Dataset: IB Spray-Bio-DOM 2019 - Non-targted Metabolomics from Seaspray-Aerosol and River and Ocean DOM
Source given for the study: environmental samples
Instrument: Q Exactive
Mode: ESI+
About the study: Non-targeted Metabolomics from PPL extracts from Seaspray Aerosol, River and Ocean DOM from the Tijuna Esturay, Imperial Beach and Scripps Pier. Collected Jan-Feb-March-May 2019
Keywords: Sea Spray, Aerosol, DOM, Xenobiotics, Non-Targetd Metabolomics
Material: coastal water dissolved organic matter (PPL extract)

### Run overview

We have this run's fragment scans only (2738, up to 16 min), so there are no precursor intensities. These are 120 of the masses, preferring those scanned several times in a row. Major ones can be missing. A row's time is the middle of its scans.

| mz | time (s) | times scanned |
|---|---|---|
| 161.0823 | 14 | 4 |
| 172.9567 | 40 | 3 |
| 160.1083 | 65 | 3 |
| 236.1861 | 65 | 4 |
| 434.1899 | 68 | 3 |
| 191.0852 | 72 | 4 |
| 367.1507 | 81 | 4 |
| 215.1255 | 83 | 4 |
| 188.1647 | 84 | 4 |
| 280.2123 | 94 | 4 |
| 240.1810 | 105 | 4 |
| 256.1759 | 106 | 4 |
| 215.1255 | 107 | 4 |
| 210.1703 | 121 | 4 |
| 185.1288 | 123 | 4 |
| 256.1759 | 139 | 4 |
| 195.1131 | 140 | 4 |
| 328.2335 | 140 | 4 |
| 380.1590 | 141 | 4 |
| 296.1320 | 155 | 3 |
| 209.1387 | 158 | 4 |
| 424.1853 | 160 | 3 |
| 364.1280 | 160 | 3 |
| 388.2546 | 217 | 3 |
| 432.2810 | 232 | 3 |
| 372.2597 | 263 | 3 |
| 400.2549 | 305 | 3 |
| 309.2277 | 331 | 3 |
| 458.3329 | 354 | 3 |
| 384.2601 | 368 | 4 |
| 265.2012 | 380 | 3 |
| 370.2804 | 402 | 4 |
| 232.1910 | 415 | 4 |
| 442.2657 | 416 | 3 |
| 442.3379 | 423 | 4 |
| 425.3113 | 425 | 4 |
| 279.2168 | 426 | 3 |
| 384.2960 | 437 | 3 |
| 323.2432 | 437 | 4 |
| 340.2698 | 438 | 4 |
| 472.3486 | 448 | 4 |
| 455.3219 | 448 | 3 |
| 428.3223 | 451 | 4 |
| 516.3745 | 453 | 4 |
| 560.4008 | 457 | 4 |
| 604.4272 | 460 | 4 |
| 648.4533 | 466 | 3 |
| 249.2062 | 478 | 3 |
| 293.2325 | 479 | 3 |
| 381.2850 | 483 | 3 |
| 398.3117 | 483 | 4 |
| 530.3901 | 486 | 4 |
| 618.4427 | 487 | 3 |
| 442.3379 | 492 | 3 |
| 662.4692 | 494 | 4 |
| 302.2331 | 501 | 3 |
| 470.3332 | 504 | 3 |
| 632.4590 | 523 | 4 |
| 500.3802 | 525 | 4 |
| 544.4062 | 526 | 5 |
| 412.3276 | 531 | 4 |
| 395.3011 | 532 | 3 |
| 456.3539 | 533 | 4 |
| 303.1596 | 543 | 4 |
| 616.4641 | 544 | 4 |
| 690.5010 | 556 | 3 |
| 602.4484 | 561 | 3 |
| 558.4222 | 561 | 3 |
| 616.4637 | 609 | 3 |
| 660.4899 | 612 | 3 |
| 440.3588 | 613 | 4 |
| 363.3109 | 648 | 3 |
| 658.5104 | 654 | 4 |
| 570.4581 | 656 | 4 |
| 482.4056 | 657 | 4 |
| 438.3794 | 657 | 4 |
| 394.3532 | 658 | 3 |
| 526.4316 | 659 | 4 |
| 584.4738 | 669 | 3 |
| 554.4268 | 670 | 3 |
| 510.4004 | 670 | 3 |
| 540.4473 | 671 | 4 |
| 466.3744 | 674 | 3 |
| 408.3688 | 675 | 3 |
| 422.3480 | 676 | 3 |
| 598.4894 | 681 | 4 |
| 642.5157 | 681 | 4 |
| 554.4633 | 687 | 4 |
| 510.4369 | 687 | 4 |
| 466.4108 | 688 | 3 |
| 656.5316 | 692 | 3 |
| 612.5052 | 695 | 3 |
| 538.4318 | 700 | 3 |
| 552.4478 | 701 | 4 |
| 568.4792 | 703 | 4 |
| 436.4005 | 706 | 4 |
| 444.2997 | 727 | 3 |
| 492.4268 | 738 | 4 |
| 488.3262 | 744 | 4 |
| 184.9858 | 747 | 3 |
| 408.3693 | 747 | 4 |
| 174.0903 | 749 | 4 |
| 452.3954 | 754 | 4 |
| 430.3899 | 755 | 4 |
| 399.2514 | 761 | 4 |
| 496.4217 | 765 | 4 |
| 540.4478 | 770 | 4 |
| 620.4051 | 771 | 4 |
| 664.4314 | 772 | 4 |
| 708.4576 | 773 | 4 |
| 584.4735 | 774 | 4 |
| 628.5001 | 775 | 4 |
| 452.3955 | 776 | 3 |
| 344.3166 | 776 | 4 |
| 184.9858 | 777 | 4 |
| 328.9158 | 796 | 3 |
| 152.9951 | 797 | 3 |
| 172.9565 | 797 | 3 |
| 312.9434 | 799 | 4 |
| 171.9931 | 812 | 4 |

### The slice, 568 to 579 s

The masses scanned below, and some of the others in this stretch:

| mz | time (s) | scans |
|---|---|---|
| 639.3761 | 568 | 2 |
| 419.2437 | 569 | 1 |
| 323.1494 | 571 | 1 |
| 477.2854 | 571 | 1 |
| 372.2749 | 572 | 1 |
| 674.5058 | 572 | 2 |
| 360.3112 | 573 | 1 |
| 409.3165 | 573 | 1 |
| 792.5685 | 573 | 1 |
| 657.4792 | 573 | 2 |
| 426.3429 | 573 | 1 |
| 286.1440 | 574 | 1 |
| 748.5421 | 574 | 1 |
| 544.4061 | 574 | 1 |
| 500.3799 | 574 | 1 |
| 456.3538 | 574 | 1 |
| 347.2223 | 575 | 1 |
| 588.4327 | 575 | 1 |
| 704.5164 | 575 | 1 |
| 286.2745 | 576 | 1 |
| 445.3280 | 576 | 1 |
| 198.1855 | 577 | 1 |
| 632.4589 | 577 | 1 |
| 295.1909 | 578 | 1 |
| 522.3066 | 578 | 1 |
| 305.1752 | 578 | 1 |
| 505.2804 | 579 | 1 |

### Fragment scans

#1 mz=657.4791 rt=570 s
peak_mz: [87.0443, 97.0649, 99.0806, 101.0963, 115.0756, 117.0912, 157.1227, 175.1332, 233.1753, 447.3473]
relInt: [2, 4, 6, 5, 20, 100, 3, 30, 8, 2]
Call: Likely PPG (11), CC(O)COC(C)COC(C)COC(C)COC(C)COC(C)COC(C)COC(C)COC(C)COC(C)COC(C)CO (C33H68O12, [M+H]+). Likely class: Organooxygen compounds.
Peak assignments:
- 99.0806 = C6H11O+
- 101.0963 = C6H13O+
- 115.0756 = C6H11O2+
- 117.0912 = C6H13O2+
- 175.1332 = C9H19O3+
- 233.1753 = C12H25O4+
Ranked candidates for C33H68O12 [M+H]+:
- PPG (11), CC(O)COC(C)COC(C)COC(C)COC(C)COC(C)COC(C)COC(C)COC(C)COC(C)COC(C)CO 0.89
- other 0.11

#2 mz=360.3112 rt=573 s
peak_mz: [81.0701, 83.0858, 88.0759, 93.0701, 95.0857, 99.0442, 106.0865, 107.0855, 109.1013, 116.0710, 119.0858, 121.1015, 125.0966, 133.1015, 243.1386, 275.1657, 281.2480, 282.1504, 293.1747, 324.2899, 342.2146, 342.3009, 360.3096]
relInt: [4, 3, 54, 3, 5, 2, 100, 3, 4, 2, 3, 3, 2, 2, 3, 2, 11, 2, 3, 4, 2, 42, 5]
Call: Tentatively 16-hydroxy-N,N-bis(2-hydroxyethyl)hexadecanamide, O=C(CCCCCCCCCCCCCCCO)N(CCO)CCO or a related isomer (C20H41NO4, [M+H]+). Likely class: Fatty Acyls.
Peak assignments:
- 81.0701 = C6H9+
- 88.0759 = C4H10NO+
- 95.0857 = C7H11+
- 106.0865 = C4H12NO2+
- 281.2480 = C18H33O2+
- 342.3009 = C20H40NO3+
- 360.3096 = C20H42NO4+ (precursor)

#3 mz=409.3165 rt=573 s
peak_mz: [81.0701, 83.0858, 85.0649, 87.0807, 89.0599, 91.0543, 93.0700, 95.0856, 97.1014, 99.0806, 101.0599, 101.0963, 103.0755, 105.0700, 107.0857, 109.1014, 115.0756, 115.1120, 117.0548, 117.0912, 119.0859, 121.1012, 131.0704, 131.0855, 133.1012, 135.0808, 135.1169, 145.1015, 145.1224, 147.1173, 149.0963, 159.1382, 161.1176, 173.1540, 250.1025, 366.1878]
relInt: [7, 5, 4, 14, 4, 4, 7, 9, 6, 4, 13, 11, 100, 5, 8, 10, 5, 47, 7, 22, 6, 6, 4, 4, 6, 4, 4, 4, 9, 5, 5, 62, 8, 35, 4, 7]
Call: Tentative composition C21H45O7+.
Peak assignments:
- 81.0701 = C6H9+
- 83.0858 = C6H11+
- 87.0807 = C5H11O+
- 89.0599 = C4H9O2+
- 91.0543 = C7H7+
- 93.0700 = C7H9+
- 95.0856 = C7H11+
- 97.1014 = C7H13+
- 99.0806 = C6H11O+
- 101.0599 = C5H9O2+
- 101.0963 = C6H13O+
- 103.0755 = C5H11O2+
- 105.0700 = C8H9+
- 107.0857 = C8H11+
- 109.1014 = C8H13+
- 115.0756 = C6H11O2+
- 115.1120 = C7H15O+
- 117.0548 = C5H9O3+
- 117.0912 = C6H13O2+
- 119.0859 = C9H11+
- 121.1012 = C9H13+
- 131.0704 = C6H11O3+
- 131.0855 = C10H11+
- 135.1169 = C10H15+
- 145.1015 = C11H13+
- 145.1224 = C8H17O2+
- 147.1173 = C11H15+
- 149.0963 = C10H13O+
- 159.1382 = C9H19O2+
- 161.1176 = C8H17O3+
- 173.1540 = C10H21O2+

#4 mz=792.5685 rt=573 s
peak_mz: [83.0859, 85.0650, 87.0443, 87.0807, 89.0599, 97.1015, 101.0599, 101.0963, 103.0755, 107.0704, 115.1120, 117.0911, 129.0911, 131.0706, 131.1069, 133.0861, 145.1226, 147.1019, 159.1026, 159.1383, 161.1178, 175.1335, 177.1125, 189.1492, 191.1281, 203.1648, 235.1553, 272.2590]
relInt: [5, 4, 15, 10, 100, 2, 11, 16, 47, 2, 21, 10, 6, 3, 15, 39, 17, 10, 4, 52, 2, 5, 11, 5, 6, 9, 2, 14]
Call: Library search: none. No confident formula. Small ions: 159.1383 C9H19O2+, 147.1019 C7H15O3+, 145.1226 C8H17O2+, 131.1069 C7H15O2+, 129.0911 C7H13O2+, 117.0911 C6H13O2+, 115.1120 C7H15O+, 103.0755 C5H11O2+, 101.0963 C6H13O+, 101.0599 C5H9O2+, 89.0599 C4H9O2+, 87.0807 C5H11O+, 87.0443 C4H7O2+, 83.0859 C6H11+.

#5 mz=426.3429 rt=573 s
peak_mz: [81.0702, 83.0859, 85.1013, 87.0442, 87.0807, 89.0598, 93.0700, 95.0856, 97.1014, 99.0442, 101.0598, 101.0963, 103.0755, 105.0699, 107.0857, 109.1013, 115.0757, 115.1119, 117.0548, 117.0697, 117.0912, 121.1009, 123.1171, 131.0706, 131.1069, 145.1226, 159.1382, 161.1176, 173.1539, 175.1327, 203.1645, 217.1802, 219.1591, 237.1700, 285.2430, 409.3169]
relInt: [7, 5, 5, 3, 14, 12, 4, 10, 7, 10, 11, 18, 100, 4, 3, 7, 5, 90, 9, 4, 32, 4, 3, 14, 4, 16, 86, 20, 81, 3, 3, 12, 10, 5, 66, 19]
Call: C21H48NO7+; most likely C21H44O7 as [M+NH4]+. No structure assigned. Likely class: Organooxygen compounds.
Peak assignments:
- 81.0702 = C6H9+
- 83.0859 = C6H11+
- 85.1013 = C6H13+
- 87.0807 = C5H11O+
- 89.0598 = C4H9O2+
- 95.0856 = C7H11+
- 97.1014 = C7H13+
- 99.0442 = C5H7O2+
- 101.0598 = C5H9O2+
- 101.0963 = C6H13O+
- 103.0755 = C5H11O2+
- 109.1013 = C8H13+
- 115.0757 = C6H11O2+
- 115.1119 = C7H15O+
- 117.0548 = C5H9O3+
- 117.0697 = C9H9+
- 117.0912 = C6H13O2+
- 131.0706 = C6H11O3+
- 131.1069 = C7H15O2+
- 145.1226 = C8H17O2+
- 159.1382 = C9H19O2+
- 161.1176 = C8H17O3+
- 173.1539 = C10H21O2+
- 217.1802 = C12H25O3+
- 219.1591 = C11H23O4+
- 237.1700 = C11H25O5+
- 409.3169 = C21H45O7+

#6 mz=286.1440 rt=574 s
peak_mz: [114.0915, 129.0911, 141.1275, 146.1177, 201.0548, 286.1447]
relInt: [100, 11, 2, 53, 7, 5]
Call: Tentatively Piperine, O=C(C=CC=Cc1ccc2c(c1)OCO2)N1CCCCC1 or a related isomer (C17H19NO3, [M+H]+).
Peak assignments:
- 114.0915 = C6H12NO+
- 129.0911 = C7H13O2+
- 201.0548 = C12H9O3+
- 286.1447 = C17H20NO3+ (precursor)
Ranked candidates for C17H19NO3 [M+H]+:
- Piperine, O=C(C=CC=Cc1ccc2c(c1)OCO2)N1CCCCC1 0.40
- other 0.60

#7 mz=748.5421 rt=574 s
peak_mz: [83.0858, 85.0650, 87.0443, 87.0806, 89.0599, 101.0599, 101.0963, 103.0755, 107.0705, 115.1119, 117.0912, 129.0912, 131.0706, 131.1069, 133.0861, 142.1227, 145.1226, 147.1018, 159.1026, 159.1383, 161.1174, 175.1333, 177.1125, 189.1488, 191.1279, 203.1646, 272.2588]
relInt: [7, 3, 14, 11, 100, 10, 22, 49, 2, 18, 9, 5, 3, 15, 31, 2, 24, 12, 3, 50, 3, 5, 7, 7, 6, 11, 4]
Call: C36H78NO14+; most likely C36H74O14 as [M+NH4]+. No structure assigned.
Peak assignments:
- 83.0858 = C6H11+
- 87.0443 = C4H7O2+
- 87.0806 = C5H11O+
- 89.0599 = C4H9O2+
- 101.0599 = C5H9O2+
- 101.0963 = C6H13O+
- 103.0755 = C5H11O2+
- 115.1119 = C7H15O+
- 117.0912 = C6H13O2+
- 129.0912 = C7H13O2+
- 131.1069 = C7H15O2+
- 145.1226 = C8H17O2+
- 147.1018 = C7H15O3+
- 159.1383 = C9H19O2+
- 175.1333 = C9H19O3+
- 177.1125 = C8H17O4+
- 189.1488 = C10H21O3+
- 191.1279 = C9H19O4+
- 203.1646 = C11H23O3+

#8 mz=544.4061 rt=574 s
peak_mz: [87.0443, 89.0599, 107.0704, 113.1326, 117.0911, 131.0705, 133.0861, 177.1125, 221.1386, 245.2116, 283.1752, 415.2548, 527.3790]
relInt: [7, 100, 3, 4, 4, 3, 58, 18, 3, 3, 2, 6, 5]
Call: [M+NH4]+ of C26H54O10; best candidate, uncertain: CCCCCCCCOCCOCCOCCOCCOCCOCCOCCOCCOCCO. Likely class: Organooxygen compounds.
Peak assignments:
- 87.0443 = C4H7O2+
- 89.0599 = C4H9O2+
- 177.1125 = C8H17O4+
- 415.2548 = C18H39O10+
- 527.3790 = C26H55O10+
Ranked candidates for C26H54O10 [M+NH4]+:
- CCCCCCCCOCCOCCOCCOCCOCCOCCOCCOCCOCCO 0.66
- CCCCC(CC)COCCOCCOCCOCCOCCOCCOCCOCCOCCO 0.04
- other 0.30

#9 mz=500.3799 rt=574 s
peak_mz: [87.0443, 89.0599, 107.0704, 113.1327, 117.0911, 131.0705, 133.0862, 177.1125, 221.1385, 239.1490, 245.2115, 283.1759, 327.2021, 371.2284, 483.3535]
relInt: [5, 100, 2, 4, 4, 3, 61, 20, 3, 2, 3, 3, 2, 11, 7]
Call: C24H54NO9+; most likely C24H50O9 as [M+NH4]+. No structure assigned. Likely class: Organooxygen compounds.
Peak assignments:
- 87.0443 = C4H7O2+
- 89.0599 = C4H9O2+
- 117.0911 = C6H13O2+
- 177.1125 = C8H17O4+
- 371.2284 = C16H35O9+
- 483.3535 = C24H51O9+
Ranked candidates for C24H50O9 [M+NH4]+:
- CCCCCCCCOCCOCCOCCOCCOCCOCCOCCOCCO 0.47
- CCCCC(CC)COCCOCCOCCOCCOCCOCCOCCOCCO 0.05
- other 0.48

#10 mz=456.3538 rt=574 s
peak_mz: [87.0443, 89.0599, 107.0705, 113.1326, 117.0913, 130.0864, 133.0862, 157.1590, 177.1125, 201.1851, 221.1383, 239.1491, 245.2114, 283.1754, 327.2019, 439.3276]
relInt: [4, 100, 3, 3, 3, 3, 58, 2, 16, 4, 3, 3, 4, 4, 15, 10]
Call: [M+NH4]+ of C22H46O8; best candidate, uncertain: CCCCCCCCOCCOCCOCCOCCOCCOCCOCCO. Likely class: Organooxygen compounds.
Peak assignments:
- 89.0599 = C4H9O2+
- 177.1125 = C8H17O4+
- 327.2019 = C14H31O8+
- 439.3276 = C22H47O8+
Ranked candidates for C22H46O8 [M+NH4]+:
- CCCCCCCCOCCOCCOCCOCCOCCOCCOCCO 0.50
- CCCCC(CC)COCCOCCOCCOCCOCCOCCOCCO 0.07
- other 0.43

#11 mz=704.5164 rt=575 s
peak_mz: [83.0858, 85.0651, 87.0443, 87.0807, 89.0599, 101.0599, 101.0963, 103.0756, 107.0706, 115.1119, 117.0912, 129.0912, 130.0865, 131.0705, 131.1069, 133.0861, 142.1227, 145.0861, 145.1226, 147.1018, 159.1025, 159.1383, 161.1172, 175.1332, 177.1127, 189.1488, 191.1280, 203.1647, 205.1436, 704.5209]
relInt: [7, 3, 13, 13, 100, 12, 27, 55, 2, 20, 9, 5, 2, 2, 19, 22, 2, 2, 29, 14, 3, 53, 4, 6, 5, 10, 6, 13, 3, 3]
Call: C34H74NO13+; most likely C34H70O13 as [M+NH4]+. No structure assigned.
Peak assignments:
- 83.0858 = C6H11+
- 87.0443 = C4H7O2+
- 87.0807 = C5H11O+
- 89.0599 = C4H9O2+
- 101.0599 = C5H9O2+
- 101.0963 = C6H13O+
- 103.0756 = C5H11O2+
- 115.1119 = C7H15O+
- 117.0912 = C6H13O2+
- 129.0912 = C7H13O2+
- 131.1069 = C7H15O2+
- 145.1226 = C8H17O2+
- 147.1018 = C7H15O3+
- 159.1383 = C9H19O2+
- 175.1332 = C9H19O3+
- 177.1127 = C8H17O4+
- 189.1488 = C10H21O3+
- 191.1280 = C9H19O4+
- 203.1647 = C11H23O3+
- 704.5209 = C34H74NO13+ (precursor)

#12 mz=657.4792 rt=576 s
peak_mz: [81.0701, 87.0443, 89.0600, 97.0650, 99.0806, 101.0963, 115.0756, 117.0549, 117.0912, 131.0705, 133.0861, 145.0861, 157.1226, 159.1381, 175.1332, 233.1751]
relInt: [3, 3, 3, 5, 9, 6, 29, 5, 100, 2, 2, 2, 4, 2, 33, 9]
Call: Likely PPG (11), CC(O)COC(C)COC(C)COC(C)COC(C)COC(C)COC(C)COC(C)COC(C)COC(C)COC(C)CO (C33H68O12, [M+H]+). Likely class: Organooxygen compounds.
Peak assignments:
- 97.0650 = C6H9O+
- 99.0806 = C6H11O+
- 101.0963 = C6H13O+
- 115.0756 = C6H11O2+
- 117.0549 = C5H9O3+
- 117.0912 = C6H13O2+
- 157.1226 = C9H17O2+
- 175.1332 = C9H19O3+
- 233.1751 = C12H25O4+
Ranked candidates for C33H68O12 [M+H]+:
- PPG (11), CC(O)COC(C)COC(C)COC(C)COC(C)COC(C)COC(C)COC(C)COC(C)COC(C)COC(C)CO 0.89
- other 0.11

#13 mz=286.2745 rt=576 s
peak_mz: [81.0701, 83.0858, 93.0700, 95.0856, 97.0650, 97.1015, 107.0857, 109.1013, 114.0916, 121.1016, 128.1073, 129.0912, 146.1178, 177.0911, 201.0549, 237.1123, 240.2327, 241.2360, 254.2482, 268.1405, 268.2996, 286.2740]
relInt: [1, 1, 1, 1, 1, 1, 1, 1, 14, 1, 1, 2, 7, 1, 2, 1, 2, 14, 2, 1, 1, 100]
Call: The ion is C17H36NO2+. Likely class: Fatty Acyls.
Peak assignments:
- 81.0701 = C6H9+
- 83.0858 = C6H11+
- 93.0700 = C7H9+
- 95.0856 = C7H11+
- 97.0650 = C6H9O+
- 97.1015 = C7H13+
- 109.1013 = C8H13+
- 114.0916 = C6H12NO+
- 121.1016 = C9H13+
- 128.1073 = C7H14NO+
- 129.0912 = C7H13O2+
- 146.1178 = C7H16NO2+
- 240.2327 = C15H30NO+
- 254.2482 = C16H32NO+
- 286.2740 = C17H36NO2+ (precursor)

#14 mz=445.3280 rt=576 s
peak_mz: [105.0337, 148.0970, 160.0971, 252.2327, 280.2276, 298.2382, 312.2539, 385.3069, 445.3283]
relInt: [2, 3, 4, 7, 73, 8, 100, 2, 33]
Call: C23H45N2O6+; most likely C23H44N2O6 as [M+H]+. No structure assigned.
Peak assignments:
- 252.2327 = C16H30NO+
- 280.2276 = C17H30NO2+
- 298.2382 = C17H32NO3+
- 312.2539 = C18H34NO3+
- 445.3283 = C23H45N2O6+ (precursor)

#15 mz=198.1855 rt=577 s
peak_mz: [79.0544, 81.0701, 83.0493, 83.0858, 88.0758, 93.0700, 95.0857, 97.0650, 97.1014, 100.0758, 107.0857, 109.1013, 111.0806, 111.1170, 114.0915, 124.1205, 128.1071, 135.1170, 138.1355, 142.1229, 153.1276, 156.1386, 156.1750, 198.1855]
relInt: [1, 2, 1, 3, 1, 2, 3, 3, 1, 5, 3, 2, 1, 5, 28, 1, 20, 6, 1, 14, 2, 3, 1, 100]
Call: A weak lead: FA 10:1 amide of dimethylamine, C12H23NO, [M+H]+.
Peak assignments:
- 81.0701 = C6H9+
- 83.0858 = C6H11+
- 88.0758 = C4H10NO+
- 93.0700 = C7H9+
- 95.0857 = C7H11+
- 97.0650 = C6H9O+
- 100.0758 = C5H10NO+
- 107.0857 = C8H11+
- 109.1013 = C8H13+
- 111.0806 = C7H11O+
- 111.1170 = C8H15+
- 114.0915 = C6H12NO+
- 128.1071 = C7H14NO+
- 135.1170 = C10H15+
- 142.1229 = C8H16NO+
- 153.1276 = C10H17O+
- 156.1386 = C9H18NO+
- 156.1750 = C10H22N+
- 198.1855 = C12H24NO+ (precursor)

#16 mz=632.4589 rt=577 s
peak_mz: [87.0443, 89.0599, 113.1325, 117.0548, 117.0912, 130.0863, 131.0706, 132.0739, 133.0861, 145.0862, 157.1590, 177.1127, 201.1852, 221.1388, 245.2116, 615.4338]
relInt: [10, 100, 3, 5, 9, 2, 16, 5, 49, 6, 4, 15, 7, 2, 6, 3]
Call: [M+NH4]+ of C30H62O12; best candidate, uncertain: CCCCCCCCOCCOCCOCCOCCOCCOCCOCCOCCOCCOCCOCCO. Likely class: Organooxygen compounds.
Peak assignments:
- 87.0443 = C4H7O2+
- 89.0599 = C4H9O2+
- 117.0548 = C5H9O3+
- 117.0912 = C6H13O2+
- 131.0706 = C6H11O3+
- 145.0862 = C7H13O3+
- 157.1590 = C10H21O+
- 177.1127 = C8H17O4+
- 201.1852 = C12H25O2+
- 245.2116 = C14H29O3+
Ranked candidates for C30H62O12 [M+NH4]+:
- CCCCCCCCOCCOCCOCCOCCOCCOCCOCCOCCOCCOCCOCCO 0.59
- other 0.41

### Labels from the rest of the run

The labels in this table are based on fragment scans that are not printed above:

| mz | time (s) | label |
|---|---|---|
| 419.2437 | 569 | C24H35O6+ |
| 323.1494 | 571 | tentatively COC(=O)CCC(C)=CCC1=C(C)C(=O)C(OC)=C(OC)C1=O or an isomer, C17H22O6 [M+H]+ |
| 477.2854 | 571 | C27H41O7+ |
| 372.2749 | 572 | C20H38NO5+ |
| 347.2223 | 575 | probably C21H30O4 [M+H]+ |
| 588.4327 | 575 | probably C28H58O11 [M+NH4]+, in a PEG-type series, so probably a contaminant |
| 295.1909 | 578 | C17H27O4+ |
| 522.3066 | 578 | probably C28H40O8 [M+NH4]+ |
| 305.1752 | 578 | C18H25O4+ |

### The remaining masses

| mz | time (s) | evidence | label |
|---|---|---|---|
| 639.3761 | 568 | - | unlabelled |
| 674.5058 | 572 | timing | probably [M+NH4]+ of the molecule that gives 657.4792 (likely PPG (11)), usually a lab contaminant |
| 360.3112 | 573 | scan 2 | tentatively 16-hydroxy-N,N-bis(2-hydroxyethyl)hexadecanamide or an isomer, C20H41NO4 [M+H]+ |
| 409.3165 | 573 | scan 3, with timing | probably [M+H]+ of the molecule that gives 426.3429 (C21H44O7), in a PEG-type series, so probably a contaminant |
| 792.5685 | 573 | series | likely a PEG-type polymer or detergent, one of a series 44.026 Da apart in neutral mass |
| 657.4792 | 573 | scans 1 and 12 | likely PPG (11), C33H68O12 [M+H]+, usually a lab contaminant |
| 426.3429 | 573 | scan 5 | probably C21H44O7 [M+NH4]+, in a PEG-type series, so probably a contaminant |
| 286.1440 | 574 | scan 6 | tentatively Piperine or an isomer, C17H19NO3 [M+H]+ |
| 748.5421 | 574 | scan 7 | probably C36H74O14 [M+NH4]+, in a PEG-type series, so probably a contaminant |
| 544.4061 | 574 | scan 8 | tentatively CCCCCCCCOCCOCCOCCOCCOCCOCCOCCOCCOCCO, C26H54O10 [M+NH4]+, usually a lab contaminant |
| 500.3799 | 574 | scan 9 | probably C24H50O9 [M+NH4]+, in a PEG-type series, so probably a contaminant |
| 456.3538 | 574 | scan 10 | tentatively CCCCCCCCOCCOCCOCCOCCOCCOCCOCCO, C22H46O8 [M+NH4]+, usually a lab contaminant |
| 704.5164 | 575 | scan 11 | probably C34H70O13 [M+NH4]+, in a PEG-type series, so probably a contaminant |
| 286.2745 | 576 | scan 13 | C17H36NO2+ |
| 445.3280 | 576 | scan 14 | probably C23H44N2O6 [M+H]+ |
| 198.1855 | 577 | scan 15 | tentatively FA 10:1 amide of dimethylamine, C12H23NO [M+H]+, usually a lab contaminant |
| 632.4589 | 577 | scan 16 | tentatively CCCCCCCCOCCOCCOCCOCCOCCOCCOCCOCCOCCOCCOCCO, C30H62O12 [M+NH4]+, usually a lab contaminant |
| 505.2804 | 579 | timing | probably [M+H]+ of the molecule that gives 522.3066 (C28H40O8) |

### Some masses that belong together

- At 573 s, 2 masses probably come from one molecule, likely PPG (11) (C33H68O12), usually a lab contaminant: 657.4792 [M+H]+ and 674.5058 [M+NH4]+.
- At 573 s, 2 masses probably come from one molecule, C21H44O7, in a PEG-type series, so probably a contaminant: 426.3429 [M+NH4]+ and 409.3165 [M+H]+.
- At 578 s, 2 masses probably come from one molecule, C28H40O8: 522.3066 [M+NH4]+ and 505.2804 [M+H]+.